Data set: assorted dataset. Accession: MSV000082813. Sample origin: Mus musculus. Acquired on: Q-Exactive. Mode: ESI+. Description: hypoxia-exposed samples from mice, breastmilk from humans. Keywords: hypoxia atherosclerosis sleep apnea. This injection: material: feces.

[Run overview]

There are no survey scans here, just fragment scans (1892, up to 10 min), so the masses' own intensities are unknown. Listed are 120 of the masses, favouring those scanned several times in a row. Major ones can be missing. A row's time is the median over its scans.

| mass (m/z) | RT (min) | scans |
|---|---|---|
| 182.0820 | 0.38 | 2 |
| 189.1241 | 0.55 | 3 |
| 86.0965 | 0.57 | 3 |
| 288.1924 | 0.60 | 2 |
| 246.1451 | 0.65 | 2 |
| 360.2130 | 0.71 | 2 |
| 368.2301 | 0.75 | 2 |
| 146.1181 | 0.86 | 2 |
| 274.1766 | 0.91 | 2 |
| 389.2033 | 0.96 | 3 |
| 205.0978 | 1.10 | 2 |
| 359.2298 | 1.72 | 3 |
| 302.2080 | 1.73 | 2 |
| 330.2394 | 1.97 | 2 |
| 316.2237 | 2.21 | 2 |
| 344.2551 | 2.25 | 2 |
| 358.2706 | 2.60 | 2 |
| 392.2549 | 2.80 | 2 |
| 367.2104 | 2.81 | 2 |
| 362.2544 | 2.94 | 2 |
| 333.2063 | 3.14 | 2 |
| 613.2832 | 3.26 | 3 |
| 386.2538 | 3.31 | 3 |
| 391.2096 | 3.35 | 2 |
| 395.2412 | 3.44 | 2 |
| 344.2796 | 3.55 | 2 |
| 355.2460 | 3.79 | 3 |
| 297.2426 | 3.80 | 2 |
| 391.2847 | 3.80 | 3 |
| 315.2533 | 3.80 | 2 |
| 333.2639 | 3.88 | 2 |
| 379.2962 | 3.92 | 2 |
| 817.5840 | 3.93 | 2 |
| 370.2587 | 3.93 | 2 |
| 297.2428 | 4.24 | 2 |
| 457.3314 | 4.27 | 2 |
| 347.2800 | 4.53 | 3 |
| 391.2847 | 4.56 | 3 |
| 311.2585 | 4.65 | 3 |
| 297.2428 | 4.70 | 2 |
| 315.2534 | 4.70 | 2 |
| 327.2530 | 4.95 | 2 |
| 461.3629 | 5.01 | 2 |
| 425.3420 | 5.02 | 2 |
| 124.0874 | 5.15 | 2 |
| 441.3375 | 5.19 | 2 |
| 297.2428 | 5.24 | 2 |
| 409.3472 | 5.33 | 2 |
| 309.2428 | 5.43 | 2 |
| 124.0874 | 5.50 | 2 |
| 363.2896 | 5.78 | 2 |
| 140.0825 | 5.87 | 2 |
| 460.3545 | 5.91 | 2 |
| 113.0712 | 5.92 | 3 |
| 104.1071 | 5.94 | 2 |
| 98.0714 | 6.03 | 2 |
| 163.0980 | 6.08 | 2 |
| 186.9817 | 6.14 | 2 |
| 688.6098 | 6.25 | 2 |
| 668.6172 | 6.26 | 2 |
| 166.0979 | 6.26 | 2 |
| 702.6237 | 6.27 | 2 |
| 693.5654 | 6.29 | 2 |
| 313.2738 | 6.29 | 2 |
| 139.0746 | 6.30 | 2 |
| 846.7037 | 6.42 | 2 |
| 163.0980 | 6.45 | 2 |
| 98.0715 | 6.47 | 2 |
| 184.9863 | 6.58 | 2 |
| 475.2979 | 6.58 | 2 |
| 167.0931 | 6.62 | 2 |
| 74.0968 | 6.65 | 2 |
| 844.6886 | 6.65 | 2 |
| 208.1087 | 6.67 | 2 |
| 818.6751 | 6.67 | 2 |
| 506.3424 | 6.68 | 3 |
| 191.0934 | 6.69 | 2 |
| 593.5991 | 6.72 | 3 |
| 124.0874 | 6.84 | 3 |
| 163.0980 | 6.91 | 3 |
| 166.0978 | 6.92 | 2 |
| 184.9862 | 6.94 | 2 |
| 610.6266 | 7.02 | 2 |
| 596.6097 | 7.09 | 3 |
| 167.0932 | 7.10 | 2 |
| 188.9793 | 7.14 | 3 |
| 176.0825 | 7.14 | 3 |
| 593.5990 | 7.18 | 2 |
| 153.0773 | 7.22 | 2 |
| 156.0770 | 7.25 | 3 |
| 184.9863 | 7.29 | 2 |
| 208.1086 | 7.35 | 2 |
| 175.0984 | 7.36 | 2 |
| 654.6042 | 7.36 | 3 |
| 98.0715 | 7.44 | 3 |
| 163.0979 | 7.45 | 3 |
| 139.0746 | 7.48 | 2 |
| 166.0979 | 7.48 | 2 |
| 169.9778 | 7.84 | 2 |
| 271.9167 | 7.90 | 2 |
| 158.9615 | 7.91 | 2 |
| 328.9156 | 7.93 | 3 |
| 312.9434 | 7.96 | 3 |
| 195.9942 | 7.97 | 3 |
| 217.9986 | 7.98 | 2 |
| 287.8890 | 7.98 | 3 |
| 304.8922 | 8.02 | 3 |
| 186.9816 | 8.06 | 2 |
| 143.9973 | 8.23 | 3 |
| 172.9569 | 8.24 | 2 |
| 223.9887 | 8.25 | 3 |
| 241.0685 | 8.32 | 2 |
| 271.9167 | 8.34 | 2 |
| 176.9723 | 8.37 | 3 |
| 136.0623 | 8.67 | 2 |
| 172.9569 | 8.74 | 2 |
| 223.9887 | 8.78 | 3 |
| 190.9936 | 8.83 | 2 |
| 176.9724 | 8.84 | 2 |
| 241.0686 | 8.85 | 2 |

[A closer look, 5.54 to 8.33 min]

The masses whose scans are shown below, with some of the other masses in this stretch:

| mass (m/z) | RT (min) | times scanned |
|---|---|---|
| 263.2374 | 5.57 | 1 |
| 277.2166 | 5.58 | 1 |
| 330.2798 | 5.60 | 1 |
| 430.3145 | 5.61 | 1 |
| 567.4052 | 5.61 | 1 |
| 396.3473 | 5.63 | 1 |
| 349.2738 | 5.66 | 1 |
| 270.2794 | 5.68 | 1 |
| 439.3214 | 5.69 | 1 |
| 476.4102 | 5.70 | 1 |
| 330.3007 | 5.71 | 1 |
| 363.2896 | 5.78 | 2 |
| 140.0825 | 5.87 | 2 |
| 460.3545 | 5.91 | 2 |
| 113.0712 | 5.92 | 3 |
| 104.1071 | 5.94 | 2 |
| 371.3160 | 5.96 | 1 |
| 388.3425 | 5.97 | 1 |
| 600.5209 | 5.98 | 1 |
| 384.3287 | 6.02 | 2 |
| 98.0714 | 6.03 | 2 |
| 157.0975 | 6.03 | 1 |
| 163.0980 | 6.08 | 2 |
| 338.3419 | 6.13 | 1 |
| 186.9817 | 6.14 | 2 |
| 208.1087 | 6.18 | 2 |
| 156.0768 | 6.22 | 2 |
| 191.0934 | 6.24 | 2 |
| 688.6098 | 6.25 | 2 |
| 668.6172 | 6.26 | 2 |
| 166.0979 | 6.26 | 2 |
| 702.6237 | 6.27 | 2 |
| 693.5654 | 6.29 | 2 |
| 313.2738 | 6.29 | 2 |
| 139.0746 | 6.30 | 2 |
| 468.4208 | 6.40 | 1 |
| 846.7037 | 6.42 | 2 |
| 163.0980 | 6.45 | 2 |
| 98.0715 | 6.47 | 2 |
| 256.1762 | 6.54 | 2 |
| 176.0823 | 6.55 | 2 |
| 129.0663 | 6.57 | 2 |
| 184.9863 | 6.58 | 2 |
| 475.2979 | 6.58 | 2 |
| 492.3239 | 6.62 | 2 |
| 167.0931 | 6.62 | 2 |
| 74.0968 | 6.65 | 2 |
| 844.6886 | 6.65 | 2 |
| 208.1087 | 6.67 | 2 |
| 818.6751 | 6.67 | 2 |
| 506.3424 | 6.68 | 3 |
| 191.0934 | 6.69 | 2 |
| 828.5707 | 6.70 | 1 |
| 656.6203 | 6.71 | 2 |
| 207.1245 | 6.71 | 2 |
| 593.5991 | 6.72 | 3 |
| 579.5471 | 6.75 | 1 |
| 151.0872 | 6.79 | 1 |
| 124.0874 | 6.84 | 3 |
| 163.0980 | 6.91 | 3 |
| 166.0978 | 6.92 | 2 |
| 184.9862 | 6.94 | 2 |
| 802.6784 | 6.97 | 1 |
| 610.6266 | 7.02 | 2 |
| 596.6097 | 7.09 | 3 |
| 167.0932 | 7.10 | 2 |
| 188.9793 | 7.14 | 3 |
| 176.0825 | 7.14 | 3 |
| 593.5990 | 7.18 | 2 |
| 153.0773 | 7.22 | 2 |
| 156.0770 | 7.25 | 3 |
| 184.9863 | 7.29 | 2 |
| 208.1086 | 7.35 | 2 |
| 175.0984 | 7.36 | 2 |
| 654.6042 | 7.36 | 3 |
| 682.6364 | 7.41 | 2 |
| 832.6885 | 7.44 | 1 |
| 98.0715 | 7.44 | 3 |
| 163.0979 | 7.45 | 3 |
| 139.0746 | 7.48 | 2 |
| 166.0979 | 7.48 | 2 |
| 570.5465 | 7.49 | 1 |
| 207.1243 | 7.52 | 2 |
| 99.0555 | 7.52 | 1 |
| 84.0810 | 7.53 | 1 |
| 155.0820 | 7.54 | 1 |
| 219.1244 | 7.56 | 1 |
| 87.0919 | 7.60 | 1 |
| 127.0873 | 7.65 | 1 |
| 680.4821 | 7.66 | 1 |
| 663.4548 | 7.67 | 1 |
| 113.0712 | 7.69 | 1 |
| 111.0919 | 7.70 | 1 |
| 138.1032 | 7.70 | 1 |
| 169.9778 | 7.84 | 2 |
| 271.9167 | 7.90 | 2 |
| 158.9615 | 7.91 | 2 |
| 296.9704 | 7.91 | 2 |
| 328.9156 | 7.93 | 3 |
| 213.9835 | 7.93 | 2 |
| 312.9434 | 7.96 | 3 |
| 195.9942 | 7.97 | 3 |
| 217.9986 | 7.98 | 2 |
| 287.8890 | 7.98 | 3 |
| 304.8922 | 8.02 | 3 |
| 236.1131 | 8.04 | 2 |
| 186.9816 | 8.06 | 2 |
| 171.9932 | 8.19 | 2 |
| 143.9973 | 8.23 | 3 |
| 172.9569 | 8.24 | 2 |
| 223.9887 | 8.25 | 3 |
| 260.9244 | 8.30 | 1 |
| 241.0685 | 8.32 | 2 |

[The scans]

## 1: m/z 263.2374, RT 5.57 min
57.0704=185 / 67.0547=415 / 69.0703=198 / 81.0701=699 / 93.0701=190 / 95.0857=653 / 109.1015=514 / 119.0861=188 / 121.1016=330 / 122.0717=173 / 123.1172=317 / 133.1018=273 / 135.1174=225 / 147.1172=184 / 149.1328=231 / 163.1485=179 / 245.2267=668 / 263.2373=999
Fragment formulas: 245.2267 C18H29+, 95.0857 C7H11+, 81.0701 C6H9+. Neutral formula C18H30O ([M+H]+); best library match 2,4,6-Tri-tert-butylphenol, SMILES CC(C)(C)c1cc(C(C)(C)C)c(O)c(C(C)(C)C)c1.

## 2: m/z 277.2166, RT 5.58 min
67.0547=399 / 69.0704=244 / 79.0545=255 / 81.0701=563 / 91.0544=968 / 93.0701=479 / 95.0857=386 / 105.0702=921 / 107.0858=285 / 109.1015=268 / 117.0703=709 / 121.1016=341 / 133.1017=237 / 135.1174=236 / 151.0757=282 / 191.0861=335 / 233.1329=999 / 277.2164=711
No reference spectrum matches. No formula scored well. By mass alone: 117.0703 C9H9+, 105.0702 C8H9+, 93.0701 C7H9+, 91.0544 C7H7+, 81.0701 C6H9+. Commonly read as 91.0544 (benzyl or tropylium), though other structures fit.

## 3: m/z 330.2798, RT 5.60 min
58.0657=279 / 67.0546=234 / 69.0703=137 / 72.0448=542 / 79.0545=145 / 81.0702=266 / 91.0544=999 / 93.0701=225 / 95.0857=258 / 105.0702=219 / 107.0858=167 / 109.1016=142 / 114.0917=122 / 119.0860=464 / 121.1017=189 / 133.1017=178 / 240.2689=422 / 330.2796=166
The ion is C22H36NO+.

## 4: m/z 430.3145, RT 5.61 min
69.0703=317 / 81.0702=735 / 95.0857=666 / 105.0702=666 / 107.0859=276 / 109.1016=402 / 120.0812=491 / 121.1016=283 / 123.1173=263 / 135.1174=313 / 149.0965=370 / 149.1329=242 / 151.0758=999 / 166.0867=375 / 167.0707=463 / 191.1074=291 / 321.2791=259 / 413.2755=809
Fragments: 151.0758 C9H11O2+, 81.0702 C6H9+. Ion formula probably C23H44NO6+.

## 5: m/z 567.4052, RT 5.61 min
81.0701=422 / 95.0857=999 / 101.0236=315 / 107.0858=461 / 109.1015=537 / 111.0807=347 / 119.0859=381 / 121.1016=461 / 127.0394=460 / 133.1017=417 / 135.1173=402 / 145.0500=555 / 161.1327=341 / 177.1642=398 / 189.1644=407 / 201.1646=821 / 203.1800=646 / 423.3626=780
The ion is C36H55O5+.

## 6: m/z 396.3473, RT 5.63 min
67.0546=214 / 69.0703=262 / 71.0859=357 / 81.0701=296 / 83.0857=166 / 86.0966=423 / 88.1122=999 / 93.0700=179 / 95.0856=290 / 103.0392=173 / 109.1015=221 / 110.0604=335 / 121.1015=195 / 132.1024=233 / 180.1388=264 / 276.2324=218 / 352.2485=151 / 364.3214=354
The ion is C24H46NO3+.

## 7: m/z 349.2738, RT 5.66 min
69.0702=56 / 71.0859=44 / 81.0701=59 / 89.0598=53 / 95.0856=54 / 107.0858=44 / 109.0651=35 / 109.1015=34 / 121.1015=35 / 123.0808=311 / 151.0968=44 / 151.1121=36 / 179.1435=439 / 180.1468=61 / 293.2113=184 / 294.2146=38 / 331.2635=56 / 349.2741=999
Assigned product ions: 293.2113 C18H29O3+, 179.1435 C12H19O+, 123.0808 C8H11O+. The ion is C22H37O3+.

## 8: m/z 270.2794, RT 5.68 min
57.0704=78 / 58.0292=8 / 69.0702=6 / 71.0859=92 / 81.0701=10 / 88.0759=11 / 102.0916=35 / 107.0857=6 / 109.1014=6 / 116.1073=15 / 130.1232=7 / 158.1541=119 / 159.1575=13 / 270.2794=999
Peaks explained: 158.1541 C9H20NO+, 102.0916 C5H12NO+, 71.0859 C5H11+, 57.0704 C4H9+. Likely formula C17H35NO ([M+H]+, ion C17H36NO+).
Chance of each structure for C17H35NO [M+H]+:
- N,N-bis(2-ethylhexyl)formamide, CCCCC(CC)CN(C=O)CC(CC)CCCC (0.28)
- N,N-dioctylformamide, CCCCCCCCN(C=O)CCCCCCCC (0.06)
- N-octylnonanamide, CCCCCCCCNC(=O)CCCCCCCC (0.04)
- other (0.62)

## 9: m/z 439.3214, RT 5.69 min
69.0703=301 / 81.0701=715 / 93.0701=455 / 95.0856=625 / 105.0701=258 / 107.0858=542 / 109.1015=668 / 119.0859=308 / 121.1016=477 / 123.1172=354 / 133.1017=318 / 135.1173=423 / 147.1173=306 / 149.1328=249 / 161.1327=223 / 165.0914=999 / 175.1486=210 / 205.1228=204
Precursor ion composition C29H43O3+; no structure assigned.

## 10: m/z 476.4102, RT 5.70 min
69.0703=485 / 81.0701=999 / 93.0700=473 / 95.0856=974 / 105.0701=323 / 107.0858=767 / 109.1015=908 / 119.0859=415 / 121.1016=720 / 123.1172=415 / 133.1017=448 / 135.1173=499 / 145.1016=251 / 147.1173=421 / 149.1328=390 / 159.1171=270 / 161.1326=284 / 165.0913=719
Likely formula C30H50O3 ([M+NH4]+, ion C30H54NO3+).

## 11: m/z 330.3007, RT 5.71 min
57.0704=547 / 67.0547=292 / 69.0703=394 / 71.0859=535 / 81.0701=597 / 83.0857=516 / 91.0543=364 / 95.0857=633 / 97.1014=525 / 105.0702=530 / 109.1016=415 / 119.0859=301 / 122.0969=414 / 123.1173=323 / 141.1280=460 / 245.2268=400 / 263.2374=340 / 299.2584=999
Assigned product ions: 299.2584 C18H35O3+, 95.0857 C7H11+, 81.0701 C6H9+. The ion is C19H40NO3+.

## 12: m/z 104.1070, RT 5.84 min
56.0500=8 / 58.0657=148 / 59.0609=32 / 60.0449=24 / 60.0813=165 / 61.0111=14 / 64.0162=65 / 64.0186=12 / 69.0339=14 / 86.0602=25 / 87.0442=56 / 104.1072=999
Tentatively Choline, C[N+](C)(C)CCO (C5H14NO, [M]+). Class: Organonitrogen compounds.
Chance of each structure for C5H14NO [M]+:
- Choline, C[N+](C)(C)CCO (0.61)
- other (0.39)

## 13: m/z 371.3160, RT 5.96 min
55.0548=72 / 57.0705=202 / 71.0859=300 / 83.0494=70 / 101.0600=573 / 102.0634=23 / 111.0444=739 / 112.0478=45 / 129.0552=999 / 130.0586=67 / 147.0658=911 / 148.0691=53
Di(2-ethylhexyl) adipate, C22H42O4, [M+H]+, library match (level 2). SMILES CCCCC(CC)COC(=O)CCCCC(=O)OCC(CC)CCCC

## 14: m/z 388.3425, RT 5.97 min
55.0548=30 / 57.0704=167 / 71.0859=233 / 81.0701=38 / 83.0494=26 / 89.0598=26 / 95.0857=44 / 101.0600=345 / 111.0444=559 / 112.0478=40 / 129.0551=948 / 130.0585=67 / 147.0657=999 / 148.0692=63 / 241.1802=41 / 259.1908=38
Appears at about the same time as scan 13, and the two masses fit one molecule, C22H42O4, as [M+H]+ there and [M+NH4]+ here. Assigned product ions: 147.0657 C6H11O4+, 129.0551 C6H9O3+. [M+NH4]+ of C22H42O4; probably Di(2-ethylhexyl) adipate, CCCCC(CC)COC(=O)CCCCC(=O)OCC(CC)CCCC or a near isomer.
Chance of each structure for C22H42O4 [M+NH4]+:
- Di(2-ethylhexyl) adipate, CCCCC(CC)COC(=O)CCCCC(=O)OCC(CC)CCCC (0.49)
- Dioctyl adipate, CCCCCCCCOC(=O)CCCCC(=O)OCCCCCCCC (0.08)
- other (0.43)

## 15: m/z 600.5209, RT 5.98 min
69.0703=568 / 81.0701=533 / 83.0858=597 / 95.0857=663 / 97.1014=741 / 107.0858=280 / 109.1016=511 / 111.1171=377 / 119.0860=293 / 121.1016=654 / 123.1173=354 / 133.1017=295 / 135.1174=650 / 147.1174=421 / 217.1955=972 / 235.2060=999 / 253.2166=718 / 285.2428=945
Likely formula C35H66O6 ([M+NH4]+, ion C35H70NO6+).

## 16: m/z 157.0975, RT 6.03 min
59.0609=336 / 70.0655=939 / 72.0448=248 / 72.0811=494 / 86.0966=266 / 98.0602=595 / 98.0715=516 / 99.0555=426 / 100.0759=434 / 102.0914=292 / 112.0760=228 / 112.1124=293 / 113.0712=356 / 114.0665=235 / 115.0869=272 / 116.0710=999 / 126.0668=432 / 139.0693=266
The ion is C7H13N2O2+.

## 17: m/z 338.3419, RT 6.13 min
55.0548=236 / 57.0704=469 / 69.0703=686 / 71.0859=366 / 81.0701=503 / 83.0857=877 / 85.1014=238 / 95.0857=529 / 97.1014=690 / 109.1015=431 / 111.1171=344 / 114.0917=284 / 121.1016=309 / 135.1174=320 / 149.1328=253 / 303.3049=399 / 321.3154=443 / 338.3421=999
Assigned product ions: 97.1014 C7H13+, 83.0857 C6H11+. The ion is C22H44NO+.

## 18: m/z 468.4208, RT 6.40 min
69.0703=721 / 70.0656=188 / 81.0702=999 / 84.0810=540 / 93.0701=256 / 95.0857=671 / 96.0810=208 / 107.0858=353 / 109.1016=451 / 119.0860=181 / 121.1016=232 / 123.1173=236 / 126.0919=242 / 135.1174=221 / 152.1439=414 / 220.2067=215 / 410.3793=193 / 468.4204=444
Likely formula C32H53NO ([M+H]+, ion C32H54NO+).

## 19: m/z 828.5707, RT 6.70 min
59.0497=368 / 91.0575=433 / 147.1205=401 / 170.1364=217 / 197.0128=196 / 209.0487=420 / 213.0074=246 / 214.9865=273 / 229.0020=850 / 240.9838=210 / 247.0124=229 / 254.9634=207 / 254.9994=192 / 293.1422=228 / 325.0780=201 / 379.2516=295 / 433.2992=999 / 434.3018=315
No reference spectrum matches. No formula scored well. By mass alone: 59.0497 C3H7O+.

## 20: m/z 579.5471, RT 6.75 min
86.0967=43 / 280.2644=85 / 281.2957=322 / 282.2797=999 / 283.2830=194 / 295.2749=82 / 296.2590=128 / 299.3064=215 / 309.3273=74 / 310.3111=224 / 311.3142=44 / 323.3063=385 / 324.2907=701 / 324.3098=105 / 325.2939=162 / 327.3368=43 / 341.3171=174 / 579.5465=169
Likely formula C36H70N2O3 ([M+H]+, ion C36H71N2O3+).
Chance of each structure for C36H70N2O3 [M+H]+:
- CCCCCCCCCCCCCCCC(=O)NCCN(C(C)=O)C(=O)CCCCCCCCCCCCCCC (in silico) (0.13)
- CCCCCCCCCCCCCCCC(=O)N(CCNC(C)=O)C(=O)CCCCCCCCCCCCCCC (in silico) (0.03)
- other (0.84)

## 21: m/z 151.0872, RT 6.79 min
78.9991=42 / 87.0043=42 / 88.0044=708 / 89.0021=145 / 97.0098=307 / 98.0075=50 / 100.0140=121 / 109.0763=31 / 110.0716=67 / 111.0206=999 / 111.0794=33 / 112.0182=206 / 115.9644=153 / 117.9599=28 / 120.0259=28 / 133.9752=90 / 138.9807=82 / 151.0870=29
Ion formula probably C8H11N2O+. This spectrum alone may not be enough to confirm it. Much of the strong signal is not assigned to this ion.

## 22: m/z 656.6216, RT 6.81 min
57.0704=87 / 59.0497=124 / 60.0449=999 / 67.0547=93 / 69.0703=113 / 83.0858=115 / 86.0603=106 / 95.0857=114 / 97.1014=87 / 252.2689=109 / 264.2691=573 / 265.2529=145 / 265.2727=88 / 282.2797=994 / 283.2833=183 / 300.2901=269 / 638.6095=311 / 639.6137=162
Assigned ions: 282.2797 C18H36NO+, 60.0449 C2H6NO+. Tentatively the lipid Cer 40:0;O4 (C40H81NO5, [M+H]+).

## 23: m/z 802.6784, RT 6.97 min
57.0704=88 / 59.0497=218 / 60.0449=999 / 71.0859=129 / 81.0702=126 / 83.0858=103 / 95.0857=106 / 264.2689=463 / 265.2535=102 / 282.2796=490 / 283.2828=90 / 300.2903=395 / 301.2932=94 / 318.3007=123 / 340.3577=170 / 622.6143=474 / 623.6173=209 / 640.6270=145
Fragment formulas: 282.2796 C18H36NO+, 60.0449 C2H6NO+. Likely formula C46H91NO9 ([M+H]+, ion C46H92NO9+).

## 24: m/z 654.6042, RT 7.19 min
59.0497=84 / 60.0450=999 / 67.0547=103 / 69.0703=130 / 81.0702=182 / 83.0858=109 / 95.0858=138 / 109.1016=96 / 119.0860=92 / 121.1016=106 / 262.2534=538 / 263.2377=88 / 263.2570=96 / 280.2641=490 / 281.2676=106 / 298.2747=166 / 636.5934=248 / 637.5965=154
Peaks explained: 262.2534 C18H32N+, 60.0450 C2H6NO+. Likely formula C40H79NO5 ([M+H]+, ion C40H80NO5+).

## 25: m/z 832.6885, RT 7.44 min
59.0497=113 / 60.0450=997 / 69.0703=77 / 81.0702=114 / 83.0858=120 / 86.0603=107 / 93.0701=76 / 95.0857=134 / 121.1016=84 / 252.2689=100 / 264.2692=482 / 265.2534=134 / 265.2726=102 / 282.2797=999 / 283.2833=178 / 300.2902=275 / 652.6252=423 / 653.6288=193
Likely formula C47H93NO10 ([M+H]+, ion C47H94NO10+).

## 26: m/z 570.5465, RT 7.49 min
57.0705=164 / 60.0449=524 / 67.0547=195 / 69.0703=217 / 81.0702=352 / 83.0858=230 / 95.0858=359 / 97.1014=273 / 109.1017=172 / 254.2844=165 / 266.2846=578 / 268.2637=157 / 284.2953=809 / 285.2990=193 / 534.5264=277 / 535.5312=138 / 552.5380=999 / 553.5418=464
Likely formula C35H71NO4 ([M+H]+, ion C35H72NO4+). Class: Sphingolipids.

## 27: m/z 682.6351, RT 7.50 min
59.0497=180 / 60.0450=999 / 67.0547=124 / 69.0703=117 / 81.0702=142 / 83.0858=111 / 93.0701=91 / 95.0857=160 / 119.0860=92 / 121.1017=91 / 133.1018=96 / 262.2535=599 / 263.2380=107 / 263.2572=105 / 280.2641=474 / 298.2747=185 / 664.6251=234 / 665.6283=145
Fragments: 664.6251 C42H82NO4+, 280.2641 C18H34NO+, 262.2535 C18H32N+, 60.0450 C2H6NO+. Likely formula C42H83NO5 ([M+H]+, ion C42H84NO5+).

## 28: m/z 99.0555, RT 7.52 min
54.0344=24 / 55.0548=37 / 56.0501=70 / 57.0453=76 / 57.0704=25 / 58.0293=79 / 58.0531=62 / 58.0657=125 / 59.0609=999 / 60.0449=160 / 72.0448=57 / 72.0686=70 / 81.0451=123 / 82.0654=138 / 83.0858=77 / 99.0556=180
The ion is C4H7N2O+.

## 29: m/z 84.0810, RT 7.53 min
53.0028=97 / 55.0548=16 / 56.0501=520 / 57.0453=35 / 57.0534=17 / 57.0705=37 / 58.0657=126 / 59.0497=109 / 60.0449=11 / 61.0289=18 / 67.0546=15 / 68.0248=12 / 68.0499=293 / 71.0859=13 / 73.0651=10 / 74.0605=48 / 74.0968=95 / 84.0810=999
The ion is C5H10N+.

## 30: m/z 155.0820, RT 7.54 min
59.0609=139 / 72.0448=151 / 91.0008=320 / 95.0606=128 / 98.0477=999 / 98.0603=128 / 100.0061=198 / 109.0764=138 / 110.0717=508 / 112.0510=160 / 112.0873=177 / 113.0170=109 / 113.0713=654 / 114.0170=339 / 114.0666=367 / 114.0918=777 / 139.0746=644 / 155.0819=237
Fragment formulas: 113.0713 C5H9N2O+, 72.0448 C3H6NO+. Likely formula C7H10N2O2 ([M+H]+, ion C7H11N2O2+).

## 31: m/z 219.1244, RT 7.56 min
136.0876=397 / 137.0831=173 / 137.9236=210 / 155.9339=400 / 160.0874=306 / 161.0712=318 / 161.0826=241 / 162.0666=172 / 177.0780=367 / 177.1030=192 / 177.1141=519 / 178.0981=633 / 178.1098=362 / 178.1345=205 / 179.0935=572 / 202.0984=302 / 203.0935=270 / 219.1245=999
Ion formula probably C11H15N4O+. This ion alone may not settle the call.

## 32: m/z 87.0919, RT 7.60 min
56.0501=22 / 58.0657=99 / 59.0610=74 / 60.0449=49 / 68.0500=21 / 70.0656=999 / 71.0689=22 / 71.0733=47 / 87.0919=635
Fragment formulas: 70.0656 C4H8N+, 59.0610 C2H7N2+, 58.0657 C3H8N+. The ion is C4H11N2+.

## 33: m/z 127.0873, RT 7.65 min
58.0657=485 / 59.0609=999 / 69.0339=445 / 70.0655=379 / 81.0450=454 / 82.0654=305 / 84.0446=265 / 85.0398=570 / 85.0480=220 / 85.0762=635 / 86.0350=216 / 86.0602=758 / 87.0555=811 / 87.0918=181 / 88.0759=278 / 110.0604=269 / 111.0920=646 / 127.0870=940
The ion is C6H11N2O+.

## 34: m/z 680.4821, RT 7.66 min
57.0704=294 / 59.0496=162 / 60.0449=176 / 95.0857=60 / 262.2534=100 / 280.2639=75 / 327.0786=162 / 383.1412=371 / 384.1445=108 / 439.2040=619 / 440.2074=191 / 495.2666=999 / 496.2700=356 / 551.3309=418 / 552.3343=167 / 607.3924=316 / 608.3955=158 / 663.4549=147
[M+NH4]+ of C42H63O4P, probably Tris(2,4-di-tert-butylphenyl)phosphate, CC(C)(C)c1ccc(OP(=O)(Oc2ccc(C(C)(C)C)cc2C(C)(C)C)Oc2ccc(C(C)(C)C)cc2C(C)(C)C)c(C(C)(C)C)c1.
Chance of each structure for C42H63O4P [M+NH4]+:
- Tris(2,4-di-tert-butylphenyl)phosphate, CC(C)(C)c1ccc(OP(=O)(Oc2ccc(C(C)(C)C)cc2C(C)(C)C)Oc2ccc(C(C)(C)C)cc2C(C)(C)C)c(C(C)(C)C)c1 (0.83)
- other (0.17)

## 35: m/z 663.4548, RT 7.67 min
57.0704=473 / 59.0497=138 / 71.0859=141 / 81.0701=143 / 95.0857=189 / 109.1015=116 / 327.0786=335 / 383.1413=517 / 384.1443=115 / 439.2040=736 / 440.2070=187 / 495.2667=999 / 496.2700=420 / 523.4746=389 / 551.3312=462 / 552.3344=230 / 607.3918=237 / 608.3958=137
Elutes with scan 34, and together they fit one molecule, C42H63O4P, as [M+NH4]+ there and [M+H]+ here. Level 3: C42H63O4P | [M+H]+ | Tris(2,4-di-tert-butylphenyl)phosphate or isomer | CC(C)(C)c1ccc(OP(=O)(Oc2ccc(C(C)(C)C)cc2C(C)(C)C)Oc2ccc(C(C)(C)C)cc2C(C)(C)C)c(C(C)(C)C)c1

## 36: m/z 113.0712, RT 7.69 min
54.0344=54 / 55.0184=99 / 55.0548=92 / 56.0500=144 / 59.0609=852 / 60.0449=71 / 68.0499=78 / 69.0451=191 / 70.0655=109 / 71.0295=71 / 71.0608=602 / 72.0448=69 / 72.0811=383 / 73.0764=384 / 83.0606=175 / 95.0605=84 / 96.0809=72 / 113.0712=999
The ion is C5H9N2O+.

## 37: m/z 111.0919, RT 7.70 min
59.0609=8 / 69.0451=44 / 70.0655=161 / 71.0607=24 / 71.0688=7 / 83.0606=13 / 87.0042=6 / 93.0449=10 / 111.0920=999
The ion is C6H11N2+.

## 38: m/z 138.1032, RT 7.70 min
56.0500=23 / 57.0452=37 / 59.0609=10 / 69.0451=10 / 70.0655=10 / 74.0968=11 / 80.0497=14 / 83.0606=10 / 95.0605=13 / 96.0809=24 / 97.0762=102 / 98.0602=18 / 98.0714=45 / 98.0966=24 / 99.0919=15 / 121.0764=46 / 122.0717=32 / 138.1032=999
Fragment formulas: 122.0717 C6H8N3+, 121.0764 C7H9N2+, 98.0714 C4H8N3+, 97.0762 C5H9N2+, 96.0809 C6H10N+, 57.0452 C2H5N2+. The ion is C7H12N3+.

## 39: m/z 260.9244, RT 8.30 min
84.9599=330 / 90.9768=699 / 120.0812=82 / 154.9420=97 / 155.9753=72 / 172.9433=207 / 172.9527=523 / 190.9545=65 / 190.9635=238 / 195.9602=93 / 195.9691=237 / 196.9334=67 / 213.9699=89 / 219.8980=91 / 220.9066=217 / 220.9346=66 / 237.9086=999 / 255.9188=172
Reads as inorganic or metal-containing ion.

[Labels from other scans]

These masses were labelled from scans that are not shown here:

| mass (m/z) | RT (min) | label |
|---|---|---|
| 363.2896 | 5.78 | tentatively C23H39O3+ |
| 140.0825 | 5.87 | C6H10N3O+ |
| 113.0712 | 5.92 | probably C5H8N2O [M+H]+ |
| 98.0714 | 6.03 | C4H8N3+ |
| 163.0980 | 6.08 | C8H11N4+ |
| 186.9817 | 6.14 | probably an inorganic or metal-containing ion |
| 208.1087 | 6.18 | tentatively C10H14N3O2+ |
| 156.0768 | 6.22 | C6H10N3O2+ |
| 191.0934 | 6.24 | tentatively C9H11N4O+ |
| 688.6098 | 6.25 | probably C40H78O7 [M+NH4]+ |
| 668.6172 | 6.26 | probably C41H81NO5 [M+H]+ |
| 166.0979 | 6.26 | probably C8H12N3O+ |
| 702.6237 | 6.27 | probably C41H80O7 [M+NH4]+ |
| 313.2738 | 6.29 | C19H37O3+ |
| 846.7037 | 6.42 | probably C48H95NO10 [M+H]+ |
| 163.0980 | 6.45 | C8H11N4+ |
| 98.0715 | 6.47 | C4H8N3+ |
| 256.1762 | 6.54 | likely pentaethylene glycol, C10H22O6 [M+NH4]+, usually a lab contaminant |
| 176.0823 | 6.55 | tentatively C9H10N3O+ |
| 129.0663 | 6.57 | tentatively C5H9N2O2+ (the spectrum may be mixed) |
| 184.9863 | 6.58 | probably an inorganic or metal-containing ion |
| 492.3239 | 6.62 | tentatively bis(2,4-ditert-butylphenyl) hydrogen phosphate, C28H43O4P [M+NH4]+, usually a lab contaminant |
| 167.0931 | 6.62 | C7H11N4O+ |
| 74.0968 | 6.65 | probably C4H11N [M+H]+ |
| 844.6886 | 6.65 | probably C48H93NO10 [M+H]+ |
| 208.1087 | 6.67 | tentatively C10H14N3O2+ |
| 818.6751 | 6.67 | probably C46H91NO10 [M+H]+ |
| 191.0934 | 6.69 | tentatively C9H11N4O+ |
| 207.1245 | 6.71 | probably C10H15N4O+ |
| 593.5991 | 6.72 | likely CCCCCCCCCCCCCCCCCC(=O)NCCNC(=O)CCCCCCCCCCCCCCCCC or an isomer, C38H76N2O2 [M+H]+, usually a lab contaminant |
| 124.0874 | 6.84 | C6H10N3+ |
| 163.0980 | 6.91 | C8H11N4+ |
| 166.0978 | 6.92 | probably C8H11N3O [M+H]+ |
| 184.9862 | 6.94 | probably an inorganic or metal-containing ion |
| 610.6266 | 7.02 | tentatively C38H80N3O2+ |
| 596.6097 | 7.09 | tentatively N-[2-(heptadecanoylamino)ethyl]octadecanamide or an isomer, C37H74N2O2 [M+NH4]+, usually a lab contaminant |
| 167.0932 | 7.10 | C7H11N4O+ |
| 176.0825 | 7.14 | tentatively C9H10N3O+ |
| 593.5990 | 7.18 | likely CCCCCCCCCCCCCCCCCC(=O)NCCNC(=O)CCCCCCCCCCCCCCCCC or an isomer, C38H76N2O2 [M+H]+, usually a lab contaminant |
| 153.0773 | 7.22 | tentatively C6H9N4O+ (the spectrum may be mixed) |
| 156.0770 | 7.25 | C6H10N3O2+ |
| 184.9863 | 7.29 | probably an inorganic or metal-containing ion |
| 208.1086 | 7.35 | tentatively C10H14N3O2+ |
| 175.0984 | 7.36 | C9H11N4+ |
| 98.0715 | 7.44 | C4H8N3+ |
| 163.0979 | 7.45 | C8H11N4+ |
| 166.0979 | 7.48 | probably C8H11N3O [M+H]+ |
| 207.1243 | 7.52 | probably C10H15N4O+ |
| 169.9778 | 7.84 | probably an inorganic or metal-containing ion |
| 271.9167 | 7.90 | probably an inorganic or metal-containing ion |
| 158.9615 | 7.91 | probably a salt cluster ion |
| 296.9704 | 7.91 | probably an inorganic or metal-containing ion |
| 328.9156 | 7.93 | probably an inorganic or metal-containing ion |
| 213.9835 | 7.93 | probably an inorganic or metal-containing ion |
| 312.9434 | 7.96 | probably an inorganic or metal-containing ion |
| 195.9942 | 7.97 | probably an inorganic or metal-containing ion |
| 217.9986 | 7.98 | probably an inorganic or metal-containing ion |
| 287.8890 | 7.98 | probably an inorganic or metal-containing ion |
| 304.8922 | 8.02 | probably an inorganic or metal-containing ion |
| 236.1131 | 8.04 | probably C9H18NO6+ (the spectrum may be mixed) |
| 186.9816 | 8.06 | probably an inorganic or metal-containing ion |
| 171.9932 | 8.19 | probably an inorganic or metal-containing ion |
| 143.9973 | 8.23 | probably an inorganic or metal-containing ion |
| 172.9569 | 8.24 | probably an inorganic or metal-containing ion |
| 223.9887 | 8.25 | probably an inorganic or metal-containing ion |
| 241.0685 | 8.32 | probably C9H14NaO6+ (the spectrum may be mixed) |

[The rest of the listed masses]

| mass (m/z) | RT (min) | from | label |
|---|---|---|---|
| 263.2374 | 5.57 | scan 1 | putatively 2,4,6-Tri-tert-butylphenol, C18H30O [M+H]+, usually a lab contaminant |
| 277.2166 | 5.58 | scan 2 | not assigned |
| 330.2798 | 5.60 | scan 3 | C22H36NO+ |
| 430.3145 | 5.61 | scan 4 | tentatively C23H44NO6+ |
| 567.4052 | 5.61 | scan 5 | C36H55O5+ |
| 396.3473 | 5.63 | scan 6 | C24H46NO3+ |
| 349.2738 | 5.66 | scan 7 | C22H37O3+ |
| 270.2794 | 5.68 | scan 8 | probably C17H35NO [M+H]+ |
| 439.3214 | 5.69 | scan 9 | C29H43O3+ |
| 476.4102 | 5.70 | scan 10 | probably C30H50O3 [M+NH4]+ |
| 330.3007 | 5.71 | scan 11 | C19H40NO3+ |
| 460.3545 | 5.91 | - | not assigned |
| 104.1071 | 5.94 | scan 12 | tentatively Choline, C5H14NO [M]+ |
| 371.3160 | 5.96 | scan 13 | putatively Di(2-ethylhexyl) adipate, C22H42O4 [M+H]+, usually a lab contaminant |
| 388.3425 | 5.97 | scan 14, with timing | probably [M+NH4]+ of the molecule that gives 371.3160 (putatively Di(2-ethylhexyl) adipate), usually a lab contaminant |
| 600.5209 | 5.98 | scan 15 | probably C35H66O6 [M+NH4]+ |
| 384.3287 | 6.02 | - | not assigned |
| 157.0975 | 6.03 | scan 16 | C7H13N2O2+ |
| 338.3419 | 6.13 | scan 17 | C22H44NO+ |
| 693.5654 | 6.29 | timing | probably [M+Na]+ of the molecule that gives 688.6098 (C40H78O7) |
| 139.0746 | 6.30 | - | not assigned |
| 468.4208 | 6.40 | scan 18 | probably C32H53NO [M+H]+ |
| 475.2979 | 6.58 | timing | probably [M+H]+ of the molecule that gives 492.3239 (C28H43O4P), usually a lab contaminant |
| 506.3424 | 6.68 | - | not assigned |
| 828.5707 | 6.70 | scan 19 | not assigned |
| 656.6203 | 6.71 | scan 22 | tentatively Cer 40:0;O4, C40H81NO5 [M+H]+ |
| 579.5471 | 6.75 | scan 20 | probably C36H70N2O3 [M+H]+ |
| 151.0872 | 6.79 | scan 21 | tentatively C8H11N2O+ (the spectrum may be mixed) |
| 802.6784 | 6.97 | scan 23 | probably C46H91NO9 [M+H]+ |
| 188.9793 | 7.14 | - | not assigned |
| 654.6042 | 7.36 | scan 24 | probably C40H79NO5 [M+H]+ |
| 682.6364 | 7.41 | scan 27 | probably C42H83NO5 [M+H]+ |
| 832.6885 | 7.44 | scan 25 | probably C47H93NO10 [M+H]+ |
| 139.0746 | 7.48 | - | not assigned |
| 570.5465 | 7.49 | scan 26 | probably C35H71NO4 [M+H]+ |
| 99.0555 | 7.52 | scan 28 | C4H7N2O+ |
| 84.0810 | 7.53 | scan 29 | C5H10N+ |
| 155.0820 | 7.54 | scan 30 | probably C7H10N2O2 [M+H]+ |
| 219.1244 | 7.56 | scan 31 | tentatively C11H15N4O+ |
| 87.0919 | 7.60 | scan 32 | C4H11N2+ |
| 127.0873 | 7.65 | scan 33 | C6H11N2O+ |
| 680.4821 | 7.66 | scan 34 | likely Tris(2,4-di-tert-butylphenyl)phosphate, C42H63O4P [M+NH4]+, usually a lab contaminant |
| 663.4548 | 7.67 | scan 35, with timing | probably [M+H]+ of the molecule that gives 680.4821 (likely Tris(2,4-di-tert-butylphenyl)phosphate), usually a lab contaminant |
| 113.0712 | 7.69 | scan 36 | C5H9N2O+ |
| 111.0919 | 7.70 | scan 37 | C6H11N2+ |
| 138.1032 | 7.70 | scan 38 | C7H12N3+ |
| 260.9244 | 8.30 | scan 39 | probably an inorganic or metal-containing ion |

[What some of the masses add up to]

- At 5.96 min, 2 masses probably come from one molecule, putatively Di(2-ethylhexyl) adipate (C22H42O4), usually a lab contaminant: 371.3160 [M+H]+ and 388.3425 [M+NH4]+.
- At 6.25 min, 2 masses probably come from one molecule, C40H78O7: 688.6098 [M+NH4]+ and 693.5654 [M+Na]+.
- At 6.62 min, 2 masses probably come from one molecule, tentatively bis(2,4-ditert-butylphenyl) hydrogen phosphate (C28H43O4P), usually a lab contaminant: 492.3239 [M+NH4]+ and 475.2979 [M+H]+.
- At 7.66 min, 2 masses probably come from one molecule, likely Tris(2,4-di-tert-butylphenyl)phosphate (C42H63O4P), usually a lab contaminant: 680.4821 [M+NH4]+ and 663.4548 [M+H]+.